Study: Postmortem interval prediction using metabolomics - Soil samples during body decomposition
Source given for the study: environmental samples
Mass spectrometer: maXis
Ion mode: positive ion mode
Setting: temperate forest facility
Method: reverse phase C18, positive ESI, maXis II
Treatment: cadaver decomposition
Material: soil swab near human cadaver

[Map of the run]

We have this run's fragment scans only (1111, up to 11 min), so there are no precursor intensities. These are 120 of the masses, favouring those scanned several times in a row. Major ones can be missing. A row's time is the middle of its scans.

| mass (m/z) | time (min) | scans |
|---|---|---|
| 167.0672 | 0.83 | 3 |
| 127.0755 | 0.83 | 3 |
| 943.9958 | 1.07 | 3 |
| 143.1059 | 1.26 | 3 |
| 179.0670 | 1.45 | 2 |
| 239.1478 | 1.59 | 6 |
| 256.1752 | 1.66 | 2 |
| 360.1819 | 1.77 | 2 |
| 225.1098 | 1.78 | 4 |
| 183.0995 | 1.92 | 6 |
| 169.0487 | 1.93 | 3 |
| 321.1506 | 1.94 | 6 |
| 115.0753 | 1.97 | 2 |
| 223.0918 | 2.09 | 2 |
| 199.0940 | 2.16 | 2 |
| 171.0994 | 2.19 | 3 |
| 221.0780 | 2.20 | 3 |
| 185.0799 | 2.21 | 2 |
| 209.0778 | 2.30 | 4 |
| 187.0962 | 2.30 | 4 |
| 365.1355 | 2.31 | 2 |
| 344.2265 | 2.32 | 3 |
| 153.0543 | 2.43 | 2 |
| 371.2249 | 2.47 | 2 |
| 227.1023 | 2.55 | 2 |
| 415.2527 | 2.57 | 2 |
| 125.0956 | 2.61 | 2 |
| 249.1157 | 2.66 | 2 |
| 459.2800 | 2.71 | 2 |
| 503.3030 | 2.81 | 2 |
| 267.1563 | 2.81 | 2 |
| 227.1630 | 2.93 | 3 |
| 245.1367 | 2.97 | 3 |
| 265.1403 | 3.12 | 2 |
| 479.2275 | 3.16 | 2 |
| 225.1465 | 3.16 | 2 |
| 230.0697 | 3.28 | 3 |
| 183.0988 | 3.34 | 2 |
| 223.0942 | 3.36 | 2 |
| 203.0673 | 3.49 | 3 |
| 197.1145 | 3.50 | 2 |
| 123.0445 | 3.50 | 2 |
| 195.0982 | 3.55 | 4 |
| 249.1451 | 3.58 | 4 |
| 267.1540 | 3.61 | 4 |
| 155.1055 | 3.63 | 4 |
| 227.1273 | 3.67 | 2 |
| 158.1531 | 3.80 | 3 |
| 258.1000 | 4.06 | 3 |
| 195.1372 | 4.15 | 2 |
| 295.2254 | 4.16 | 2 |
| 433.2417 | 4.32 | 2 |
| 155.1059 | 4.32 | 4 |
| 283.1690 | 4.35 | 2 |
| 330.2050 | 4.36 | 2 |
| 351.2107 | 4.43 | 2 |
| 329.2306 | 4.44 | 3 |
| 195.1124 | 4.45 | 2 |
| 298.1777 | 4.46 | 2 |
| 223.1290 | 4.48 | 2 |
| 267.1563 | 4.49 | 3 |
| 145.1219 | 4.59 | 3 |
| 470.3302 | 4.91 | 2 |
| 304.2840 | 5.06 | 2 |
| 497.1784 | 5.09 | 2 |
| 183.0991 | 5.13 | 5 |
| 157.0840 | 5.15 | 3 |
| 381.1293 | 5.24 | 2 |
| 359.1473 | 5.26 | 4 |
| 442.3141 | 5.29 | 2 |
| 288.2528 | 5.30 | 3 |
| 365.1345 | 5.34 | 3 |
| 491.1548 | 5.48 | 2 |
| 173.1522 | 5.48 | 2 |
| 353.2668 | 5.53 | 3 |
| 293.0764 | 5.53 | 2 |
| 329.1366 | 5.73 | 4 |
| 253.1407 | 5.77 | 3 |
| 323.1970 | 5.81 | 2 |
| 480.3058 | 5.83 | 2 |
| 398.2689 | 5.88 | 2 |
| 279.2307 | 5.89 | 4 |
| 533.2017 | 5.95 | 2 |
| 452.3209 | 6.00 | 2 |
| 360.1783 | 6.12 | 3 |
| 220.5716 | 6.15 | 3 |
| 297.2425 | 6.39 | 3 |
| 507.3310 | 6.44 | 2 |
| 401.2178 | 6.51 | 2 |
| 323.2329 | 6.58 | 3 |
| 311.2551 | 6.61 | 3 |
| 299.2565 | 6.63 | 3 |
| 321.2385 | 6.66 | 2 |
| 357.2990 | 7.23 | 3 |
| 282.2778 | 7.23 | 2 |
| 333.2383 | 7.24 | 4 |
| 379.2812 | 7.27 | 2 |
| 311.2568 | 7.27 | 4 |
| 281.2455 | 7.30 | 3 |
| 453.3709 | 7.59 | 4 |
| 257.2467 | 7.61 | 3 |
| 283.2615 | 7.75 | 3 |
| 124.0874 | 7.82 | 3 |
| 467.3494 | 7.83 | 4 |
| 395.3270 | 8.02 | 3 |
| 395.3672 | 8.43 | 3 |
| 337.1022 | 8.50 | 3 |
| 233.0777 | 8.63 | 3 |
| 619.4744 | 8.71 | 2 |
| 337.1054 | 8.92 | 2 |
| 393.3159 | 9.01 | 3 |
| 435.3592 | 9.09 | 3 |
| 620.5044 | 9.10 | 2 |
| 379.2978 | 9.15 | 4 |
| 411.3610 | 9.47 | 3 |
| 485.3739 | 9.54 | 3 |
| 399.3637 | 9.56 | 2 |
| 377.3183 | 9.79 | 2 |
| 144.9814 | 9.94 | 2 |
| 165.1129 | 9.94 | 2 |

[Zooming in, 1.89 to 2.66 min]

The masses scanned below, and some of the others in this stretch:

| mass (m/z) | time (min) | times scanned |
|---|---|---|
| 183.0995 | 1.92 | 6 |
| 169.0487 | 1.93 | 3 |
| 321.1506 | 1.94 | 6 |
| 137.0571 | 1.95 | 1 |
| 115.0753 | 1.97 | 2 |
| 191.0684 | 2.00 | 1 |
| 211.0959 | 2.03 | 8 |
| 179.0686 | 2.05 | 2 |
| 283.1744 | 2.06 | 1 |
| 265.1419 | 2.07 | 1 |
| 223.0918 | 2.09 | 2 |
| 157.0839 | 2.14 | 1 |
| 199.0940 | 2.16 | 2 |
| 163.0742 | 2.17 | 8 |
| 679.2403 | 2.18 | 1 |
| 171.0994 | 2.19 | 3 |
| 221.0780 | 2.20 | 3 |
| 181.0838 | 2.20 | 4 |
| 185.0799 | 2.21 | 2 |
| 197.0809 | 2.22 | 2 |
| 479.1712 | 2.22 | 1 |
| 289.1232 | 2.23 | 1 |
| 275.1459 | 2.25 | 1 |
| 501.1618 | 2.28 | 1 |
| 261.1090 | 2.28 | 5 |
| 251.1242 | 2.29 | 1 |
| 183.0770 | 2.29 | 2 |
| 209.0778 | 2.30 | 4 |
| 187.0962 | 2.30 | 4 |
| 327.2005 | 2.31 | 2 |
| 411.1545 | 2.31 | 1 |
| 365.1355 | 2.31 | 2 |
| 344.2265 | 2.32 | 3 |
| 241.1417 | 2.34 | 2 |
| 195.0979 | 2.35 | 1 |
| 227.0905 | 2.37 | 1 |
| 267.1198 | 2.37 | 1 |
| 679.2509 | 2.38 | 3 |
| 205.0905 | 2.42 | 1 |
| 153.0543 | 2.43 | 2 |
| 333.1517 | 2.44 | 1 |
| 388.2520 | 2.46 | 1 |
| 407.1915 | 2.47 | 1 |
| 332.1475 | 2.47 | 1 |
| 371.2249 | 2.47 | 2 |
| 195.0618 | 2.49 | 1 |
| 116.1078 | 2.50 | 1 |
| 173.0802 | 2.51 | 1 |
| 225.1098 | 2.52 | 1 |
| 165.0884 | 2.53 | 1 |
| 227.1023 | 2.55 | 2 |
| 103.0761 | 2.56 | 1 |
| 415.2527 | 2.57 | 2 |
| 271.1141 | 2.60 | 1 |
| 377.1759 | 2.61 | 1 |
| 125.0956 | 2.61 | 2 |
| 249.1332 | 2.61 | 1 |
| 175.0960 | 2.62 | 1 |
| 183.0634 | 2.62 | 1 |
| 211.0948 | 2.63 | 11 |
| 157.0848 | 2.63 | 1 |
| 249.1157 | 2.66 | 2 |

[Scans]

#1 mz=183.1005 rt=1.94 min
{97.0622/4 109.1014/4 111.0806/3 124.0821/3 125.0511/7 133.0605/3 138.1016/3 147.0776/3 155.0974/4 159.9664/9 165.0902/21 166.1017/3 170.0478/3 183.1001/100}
Likely formula C10H14O3 ([M+H]+, ion C10H15O3+).

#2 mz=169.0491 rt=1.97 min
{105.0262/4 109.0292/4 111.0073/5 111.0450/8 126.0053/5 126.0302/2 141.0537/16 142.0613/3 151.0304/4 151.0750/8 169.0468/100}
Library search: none. No confident formula. Losses from the precursor: CO to 141.0537, C2H4O2 to 109.0292.

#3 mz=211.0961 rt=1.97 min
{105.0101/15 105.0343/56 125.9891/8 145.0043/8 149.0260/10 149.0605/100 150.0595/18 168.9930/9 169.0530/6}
Likely 2-(2-Hydroxyethoxy)ethyl benzoate, O=C(OCCOCCO)c1ccccc1 (C11H14O4, [M+H]+). Confidence 0.77. Likely class: Benzene and substituted derivatives. This scan alone may not settle the call.
Chance of each structure for C11H14O4 [M+H]+: 2-(2-Hydroxyethoxy)ethyl benzoate, O=C(OCCOCCO)c1ccccc1, p=0.77; something else, p=0.23
Assigned peaks: 149.0605: C9H9O2+ (loss of C2H6O2); 105.0343: C7H5O+ benzoyl

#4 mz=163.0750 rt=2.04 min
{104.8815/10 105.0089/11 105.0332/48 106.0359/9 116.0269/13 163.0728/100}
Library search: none. Formula candidates: C10H11O2+ 0.80.

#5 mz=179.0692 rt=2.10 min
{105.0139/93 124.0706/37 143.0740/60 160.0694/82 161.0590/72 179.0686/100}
Tentative composition C10H11O3+. Another ion of the same compound would help confirm this.

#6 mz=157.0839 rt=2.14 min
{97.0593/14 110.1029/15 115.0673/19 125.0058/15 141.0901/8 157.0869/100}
Tentative composition C8H13O3+. This scan alone may not settle the call.

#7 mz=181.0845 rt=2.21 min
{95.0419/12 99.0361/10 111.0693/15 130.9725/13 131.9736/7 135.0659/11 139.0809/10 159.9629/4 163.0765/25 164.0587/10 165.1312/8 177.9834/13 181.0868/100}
Ion formula C10H13O3+; adduct and structure open. This scan alone may not settle the call.

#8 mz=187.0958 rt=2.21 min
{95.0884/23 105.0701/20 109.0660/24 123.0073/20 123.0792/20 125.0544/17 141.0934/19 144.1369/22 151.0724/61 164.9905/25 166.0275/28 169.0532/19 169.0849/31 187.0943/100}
Ion formula C9H15O4+; adduct and structure open. This scan alone may not settle the call.

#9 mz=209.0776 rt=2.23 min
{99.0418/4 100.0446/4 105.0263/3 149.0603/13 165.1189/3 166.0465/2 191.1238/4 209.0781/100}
Tentative composition C11H13O4+. This scan alone may not settle the call.

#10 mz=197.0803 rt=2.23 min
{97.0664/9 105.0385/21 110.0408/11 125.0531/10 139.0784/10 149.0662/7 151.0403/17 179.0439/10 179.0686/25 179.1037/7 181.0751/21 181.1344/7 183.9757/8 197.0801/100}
Tentative composition C10H13O4+.

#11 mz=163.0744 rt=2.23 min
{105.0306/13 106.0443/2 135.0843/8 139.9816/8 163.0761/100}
Tentative composition C10H11O2+. This scan alone may not settle the call.

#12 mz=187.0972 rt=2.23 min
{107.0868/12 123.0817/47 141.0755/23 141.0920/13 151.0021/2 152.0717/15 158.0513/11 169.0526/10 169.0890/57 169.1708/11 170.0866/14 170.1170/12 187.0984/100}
Ion formula C9H15O4+; adduct and structure open. This scan alone may not settle the call.

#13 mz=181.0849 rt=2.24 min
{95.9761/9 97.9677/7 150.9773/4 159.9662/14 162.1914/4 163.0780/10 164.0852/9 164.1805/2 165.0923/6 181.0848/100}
Ion formula C10H13O3+; adduct and structure open. This scan alone may not settle the call.

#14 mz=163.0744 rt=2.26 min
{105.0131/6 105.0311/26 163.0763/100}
Ion formula C10H11O2+; adduct and structure open. This scan alone may not settle the call.

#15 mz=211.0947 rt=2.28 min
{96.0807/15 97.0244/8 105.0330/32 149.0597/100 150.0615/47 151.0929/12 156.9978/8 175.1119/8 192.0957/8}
Likely 2-(2-Hydroxyethoxy)ethyl benzoate, O=C(OCCOCCO)c1ccccc1 (C11H14O4, [M+H]+). Confidence 0.76. Likely class: Benzene and substituted derivatives. This scan alone may not settle the call.
Chance of each structure for C11H14O4 [M+H]+: 2-(2-Hydroxyethoxy)ethyl benzoate, O=C(OCCOCCO)c1ccccc1, p=0.76; something else, p=0.24
Assigned peaks: 149.0597: C9H9O2+ (loss of C2H6O2); 105.0330: C7H5O+ benzoyl

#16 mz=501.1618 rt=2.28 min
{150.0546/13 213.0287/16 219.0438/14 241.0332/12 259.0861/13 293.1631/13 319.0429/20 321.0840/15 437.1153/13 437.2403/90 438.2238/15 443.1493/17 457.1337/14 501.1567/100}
Tentative composition C20H30NaO13+. Another ion of the same compound would help confirm this.

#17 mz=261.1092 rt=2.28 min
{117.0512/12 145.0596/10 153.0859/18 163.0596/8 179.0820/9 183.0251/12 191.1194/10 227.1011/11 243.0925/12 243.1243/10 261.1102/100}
Tentative composition C13H18NaO4+. Another ion of the same compound would help confirm this.

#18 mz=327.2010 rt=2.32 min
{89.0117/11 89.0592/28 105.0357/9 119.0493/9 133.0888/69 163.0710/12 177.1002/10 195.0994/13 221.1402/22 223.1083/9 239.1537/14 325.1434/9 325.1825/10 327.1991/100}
Tentative composition C14H31O8+.

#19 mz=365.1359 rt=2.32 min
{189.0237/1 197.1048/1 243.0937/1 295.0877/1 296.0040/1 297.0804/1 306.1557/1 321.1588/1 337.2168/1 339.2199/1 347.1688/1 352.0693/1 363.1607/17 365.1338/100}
Tentative composition C20H22NaO5+. Another ion of the same compound would help confirm this.

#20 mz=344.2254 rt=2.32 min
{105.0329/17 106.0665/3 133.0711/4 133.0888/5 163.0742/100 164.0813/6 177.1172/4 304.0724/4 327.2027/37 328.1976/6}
[M+NH4]+ of C14H30O8: heptaethylene glycol, OCCOCCOCCOCCOCCOCCOCCO. Confidence 0.94.
Chance of each structure for C14H30O8 [M+NH4]+: heptaethylene glycol, OCCOCCOCCOCCOCCOCCOCCO, p=0.94; something else, p=0.06
Assigned peaks: 328.1976: C13H30NO8+ (loss of CH4); 327.2027: C14H31O8+ (loss of NH3); 163.0742: C10H11O2+; 105.0329: C7H5O+

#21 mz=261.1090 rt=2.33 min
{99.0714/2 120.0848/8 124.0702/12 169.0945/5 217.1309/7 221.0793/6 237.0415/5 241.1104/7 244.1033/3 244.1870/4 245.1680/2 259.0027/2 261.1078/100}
Tentative composition C13H18NaO4+. Another ion of the same compound would help confirm this.

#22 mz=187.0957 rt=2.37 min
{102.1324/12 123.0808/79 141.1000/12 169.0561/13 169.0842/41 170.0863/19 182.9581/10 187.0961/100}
Likely formula C9H14O4 ([M+H]+, ion C9H15O4+). Confidence 0.72.
Assigned peaks: 187.0961: C9H15O4+ precursor; 169.0842: C9H13O3+ (loss of H2O); 123.0808: C8H11O+ (loss of CH2O2 + H2O)

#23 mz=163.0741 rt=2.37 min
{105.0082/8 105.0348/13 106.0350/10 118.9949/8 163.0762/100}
Ion formula C10H11O2+; adduct and structure open. This scan alone may not settle the call.

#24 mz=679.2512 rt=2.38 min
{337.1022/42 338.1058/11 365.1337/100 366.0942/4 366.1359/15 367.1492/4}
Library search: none. Formula candidates: C40H39O10+ 0.51. Top candidate: [M+H]+ of C40H38O10.

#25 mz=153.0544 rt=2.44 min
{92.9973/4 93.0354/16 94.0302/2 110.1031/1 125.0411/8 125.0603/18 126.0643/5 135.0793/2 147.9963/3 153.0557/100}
Tentatively Vanillin, COc1cc(C=O)ccc1O (C8H8O3, [M+H]+). Confidence 0.65.
Chance of each structure for C8H8O3 [M+H]+: Vanillin, COc1cc(C=O)ccc1O, p=0.65; something else, p=0.35
Assigned peaks: 153.0557: C8H9O3+ precursor; 125.0603: C7H9O2+ (loss of CO); 93.0354: C6H5O+ (loss of C2H4O2)

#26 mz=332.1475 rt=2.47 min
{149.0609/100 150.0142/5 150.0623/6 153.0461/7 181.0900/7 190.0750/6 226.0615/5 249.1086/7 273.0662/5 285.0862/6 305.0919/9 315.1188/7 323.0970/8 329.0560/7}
Likely formula C18H18O5 ([M+NH4]+, ion C18H22NO5+). This scan alone may not settle the call. Confidence 0.71.
Chance of each structure for C18H18O5 [M+NH4]+: Diethylene glycol dibenzoate, O=C(OCCOCCOC(=O)c1ccccc1)c1ccccc1, p=0.32; something else, p=0.68
Assigned peaks: 315.1188: C18H19O5+ (loss of NH3); 149.0609: C9H9O2+

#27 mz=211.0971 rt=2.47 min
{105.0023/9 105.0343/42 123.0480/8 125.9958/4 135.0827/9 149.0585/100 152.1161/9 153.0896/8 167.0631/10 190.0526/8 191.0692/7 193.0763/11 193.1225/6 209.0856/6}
Likely 2-(2-Hydroxyethoxy)ethyl benzoate, O=C(OCCOCCO)c1ccccc1 (C11H14O4, [M+H]+). Confidence 0.71. Likely class: Benzene and substituted derivatives. This scan alone may not settle the call.
Chance of each structure for C11H14O4 [M+H]+: 2-(2-Hydroxyethoxy)ethyl benzoate, O=C(OCCOCCO)c1ccccc1, p=0.71; something else, p=0.29
Assigned peaks: 153.0896: C9H13O2+ (loss of C2H2O2); 149.0585: C9H9O2+ (loss of C2H6O2); 105.0343: C7H5O+ benzoyl

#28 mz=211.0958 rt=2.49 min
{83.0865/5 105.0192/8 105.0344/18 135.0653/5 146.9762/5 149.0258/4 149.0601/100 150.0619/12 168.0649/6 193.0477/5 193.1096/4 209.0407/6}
Likely 2-(2-Hydroxyethoxy)ethyl benzoate, O=C(OCCOCCO)c1ccccc1 (C11H14O4, [M+H]+). Confidence 0.73. Likely class: Benzene and substituted derivatives.
Chance of each structure for C11H14O4 [M+H]+: 2-(2-Hydroxyethoxy)ethyl benzoate, O=C(OCCOCCO)c1ccccc1, p=0.73; something else, p=0.27
Assigned peaks: 149.0601: C9H9O2+ (loss of C2H6O2); 135.0653: C5H11O4+ (loss of C6H4); 105.0344: C7H5O+ benzoyl; 105.0192: C3H5O4+; 83.0865: C6H11+

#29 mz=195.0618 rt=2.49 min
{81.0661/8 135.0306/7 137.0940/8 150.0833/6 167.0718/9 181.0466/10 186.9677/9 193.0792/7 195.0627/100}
Tentative composition C8H12NaO4+. Another ion of the same compound would help confirm this.

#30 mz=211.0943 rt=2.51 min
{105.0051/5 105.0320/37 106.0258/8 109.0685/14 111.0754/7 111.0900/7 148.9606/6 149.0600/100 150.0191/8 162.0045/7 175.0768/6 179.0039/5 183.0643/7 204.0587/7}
Likely 2-(2-Hydroxyethoxy)ethyl benzoate, O=C(OCCOCCO)c1ccccc1 (C11H14O4, [M+H]+). Confidence 0.71. Likely class: Benzene and substituted derivatives. This scan alone may not settle the call.
Chance of each structure for C11H14O4 [M+H]+: 2-(2-Hydroxyethoxy)ethyl benzoate, O=C(OCCOCCO)c1ccccc1, p=0.71; something else, p=0.29
Assigned peaks: 183.0643: C9H11O4+ (loss of C2H4); 175.0768: C11H11O2+ (loss of 2 H2O); 149.0600: C9H9O2+ (loss of C2H6O2); 105.0320: C7H5O+ benzoyl

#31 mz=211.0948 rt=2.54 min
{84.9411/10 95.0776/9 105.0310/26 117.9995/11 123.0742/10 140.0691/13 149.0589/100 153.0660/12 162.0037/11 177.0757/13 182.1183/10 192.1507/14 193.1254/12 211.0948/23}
Ion formula C11H15O4+; adduct and structure open. This scan alone may not settle the call.

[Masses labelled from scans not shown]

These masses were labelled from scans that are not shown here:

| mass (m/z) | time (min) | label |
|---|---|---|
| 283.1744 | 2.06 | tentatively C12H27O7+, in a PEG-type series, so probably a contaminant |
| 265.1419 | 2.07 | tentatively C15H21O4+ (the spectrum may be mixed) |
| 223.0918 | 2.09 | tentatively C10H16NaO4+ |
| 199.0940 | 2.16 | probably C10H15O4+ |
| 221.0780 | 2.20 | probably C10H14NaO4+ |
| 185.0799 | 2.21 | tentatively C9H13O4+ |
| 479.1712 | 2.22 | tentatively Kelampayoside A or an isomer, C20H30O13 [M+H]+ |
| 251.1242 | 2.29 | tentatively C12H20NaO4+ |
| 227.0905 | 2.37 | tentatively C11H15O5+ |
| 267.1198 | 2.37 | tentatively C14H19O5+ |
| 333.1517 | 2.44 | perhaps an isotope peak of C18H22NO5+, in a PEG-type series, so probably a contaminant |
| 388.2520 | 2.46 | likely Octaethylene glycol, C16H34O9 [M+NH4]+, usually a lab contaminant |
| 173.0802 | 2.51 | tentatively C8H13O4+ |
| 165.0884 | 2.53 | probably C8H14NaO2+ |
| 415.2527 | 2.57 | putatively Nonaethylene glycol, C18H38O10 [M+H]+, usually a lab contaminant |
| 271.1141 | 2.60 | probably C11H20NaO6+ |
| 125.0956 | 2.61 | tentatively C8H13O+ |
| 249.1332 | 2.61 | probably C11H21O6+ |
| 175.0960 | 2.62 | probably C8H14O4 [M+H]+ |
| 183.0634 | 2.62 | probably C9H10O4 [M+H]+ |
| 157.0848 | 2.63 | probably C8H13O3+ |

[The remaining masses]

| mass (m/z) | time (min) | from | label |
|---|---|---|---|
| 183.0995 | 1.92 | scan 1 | probably C10H14O3 [M+H]+ |
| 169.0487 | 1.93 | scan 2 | not assigned |
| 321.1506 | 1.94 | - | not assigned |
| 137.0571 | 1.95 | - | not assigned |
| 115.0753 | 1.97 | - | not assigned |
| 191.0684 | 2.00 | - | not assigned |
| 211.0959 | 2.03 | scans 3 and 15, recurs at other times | likely 2-(2-Hydroxyethoxy)ethyl benzoate, C11H14O4 [M+H]+, usually a lab contaminant (perhaps background, or a peak's tail) |
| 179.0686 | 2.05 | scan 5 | tentatively C10H11O3+ |
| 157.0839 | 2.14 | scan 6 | tentatively C8H13O3+ |
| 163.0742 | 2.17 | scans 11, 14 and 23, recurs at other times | tentatively C10H11O2+ (perhaps background, or a peak's tail) |
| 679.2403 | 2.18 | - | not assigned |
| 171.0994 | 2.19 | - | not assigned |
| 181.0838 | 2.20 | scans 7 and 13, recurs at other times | probably C10H13O3+ (perhaps background, or a peak's tail) |
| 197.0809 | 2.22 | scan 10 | tentatively C10H13O4+ |
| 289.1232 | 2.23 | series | likely a PEG-type polymer or detergent, one of a series with steps of C2H4O |
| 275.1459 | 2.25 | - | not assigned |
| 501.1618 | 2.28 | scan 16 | tentatively C20H30NaO13+ |
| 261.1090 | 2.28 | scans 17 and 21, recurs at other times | tentatively C13H18NaO4+ (perhaps background, or a peak's tail) |
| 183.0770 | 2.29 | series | likely a PEG-type polymer or detergent, one of a series with steps of C2H4O |
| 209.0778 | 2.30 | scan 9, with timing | tentatively C11H13O4+, though it may just be [M+Na]+ of the molecule that gives 187.0962 (C9H14O4) |
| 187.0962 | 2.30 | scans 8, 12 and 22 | probably C9H14O4 [M+H]+ |
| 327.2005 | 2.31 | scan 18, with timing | probably [M+H]+ of the molecule that gives 344.2265 (heptaethylene glycol), usually a lab contaminant |
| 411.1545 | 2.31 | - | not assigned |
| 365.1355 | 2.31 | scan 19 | tentatively C20H22NaO5+ |
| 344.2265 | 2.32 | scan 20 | heptaethylene glycol, C14H30O8 [M+NH4]+, usually a lab contaminant |
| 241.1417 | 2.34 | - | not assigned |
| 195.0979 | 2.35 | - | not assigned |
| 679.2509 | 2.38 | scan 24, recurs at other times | not assigned (perhaps background, or a peak's tail) |
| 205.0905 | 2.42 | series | likely a PEG-type polymer or detergent, one of a series with steps of C2H4O |
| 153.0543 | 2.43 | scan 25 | tentatively Vanillin, C8H8O3 [M+H]+ |
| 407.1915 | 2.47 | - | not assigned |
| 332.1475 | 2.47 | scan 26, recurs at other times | probably C18H18O5 [M+NH4]+ (perhaps background, or a peak's tail) |
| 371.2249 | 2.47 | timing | probably [M+H]+ of the molecule that gives 388.2520 (likely Octaethylene glycol), usually a lab contaminant |
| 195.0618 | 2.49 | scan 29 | tentatively C8H12NaO4+ |
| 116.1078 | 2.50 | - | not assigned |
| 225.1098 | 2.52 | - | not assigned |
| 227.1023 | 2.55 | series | likely a PEG-type polymer or detergent, one of a series with steps of C2H4O |
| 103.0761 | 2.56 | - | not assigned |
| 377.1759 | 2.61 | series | likely a PEG-type polymer or detergent, one of a series with steps of C2H4O |
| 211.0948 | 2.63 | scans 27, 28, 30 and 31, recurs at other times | likely 2-(2-Hydroxyethoxy)ethyl benzoate, C11H14O4 [M+H]+, usually a lab contaminant (perhaps background, or a peak's tail) |
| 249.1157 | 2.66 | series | likely a PEG-type polymer or detergent, one of a series with steps of C2H4O |

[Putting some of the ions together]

- At 2.32 min, 2 masses probably come from one molecule, heptaethylene glycol (C14H30O8), usually a lab contaminant: 344.2265 [M+NH4]+ and 327.2005 [M+H]+.
- At 2.46 min, 2 masses probably come from one molecule, likely Octaethylene glycol (C16H34O9), usually a lab contaminant: 388.2520 [M+NH4]+ and 371.2249 [M+H]+.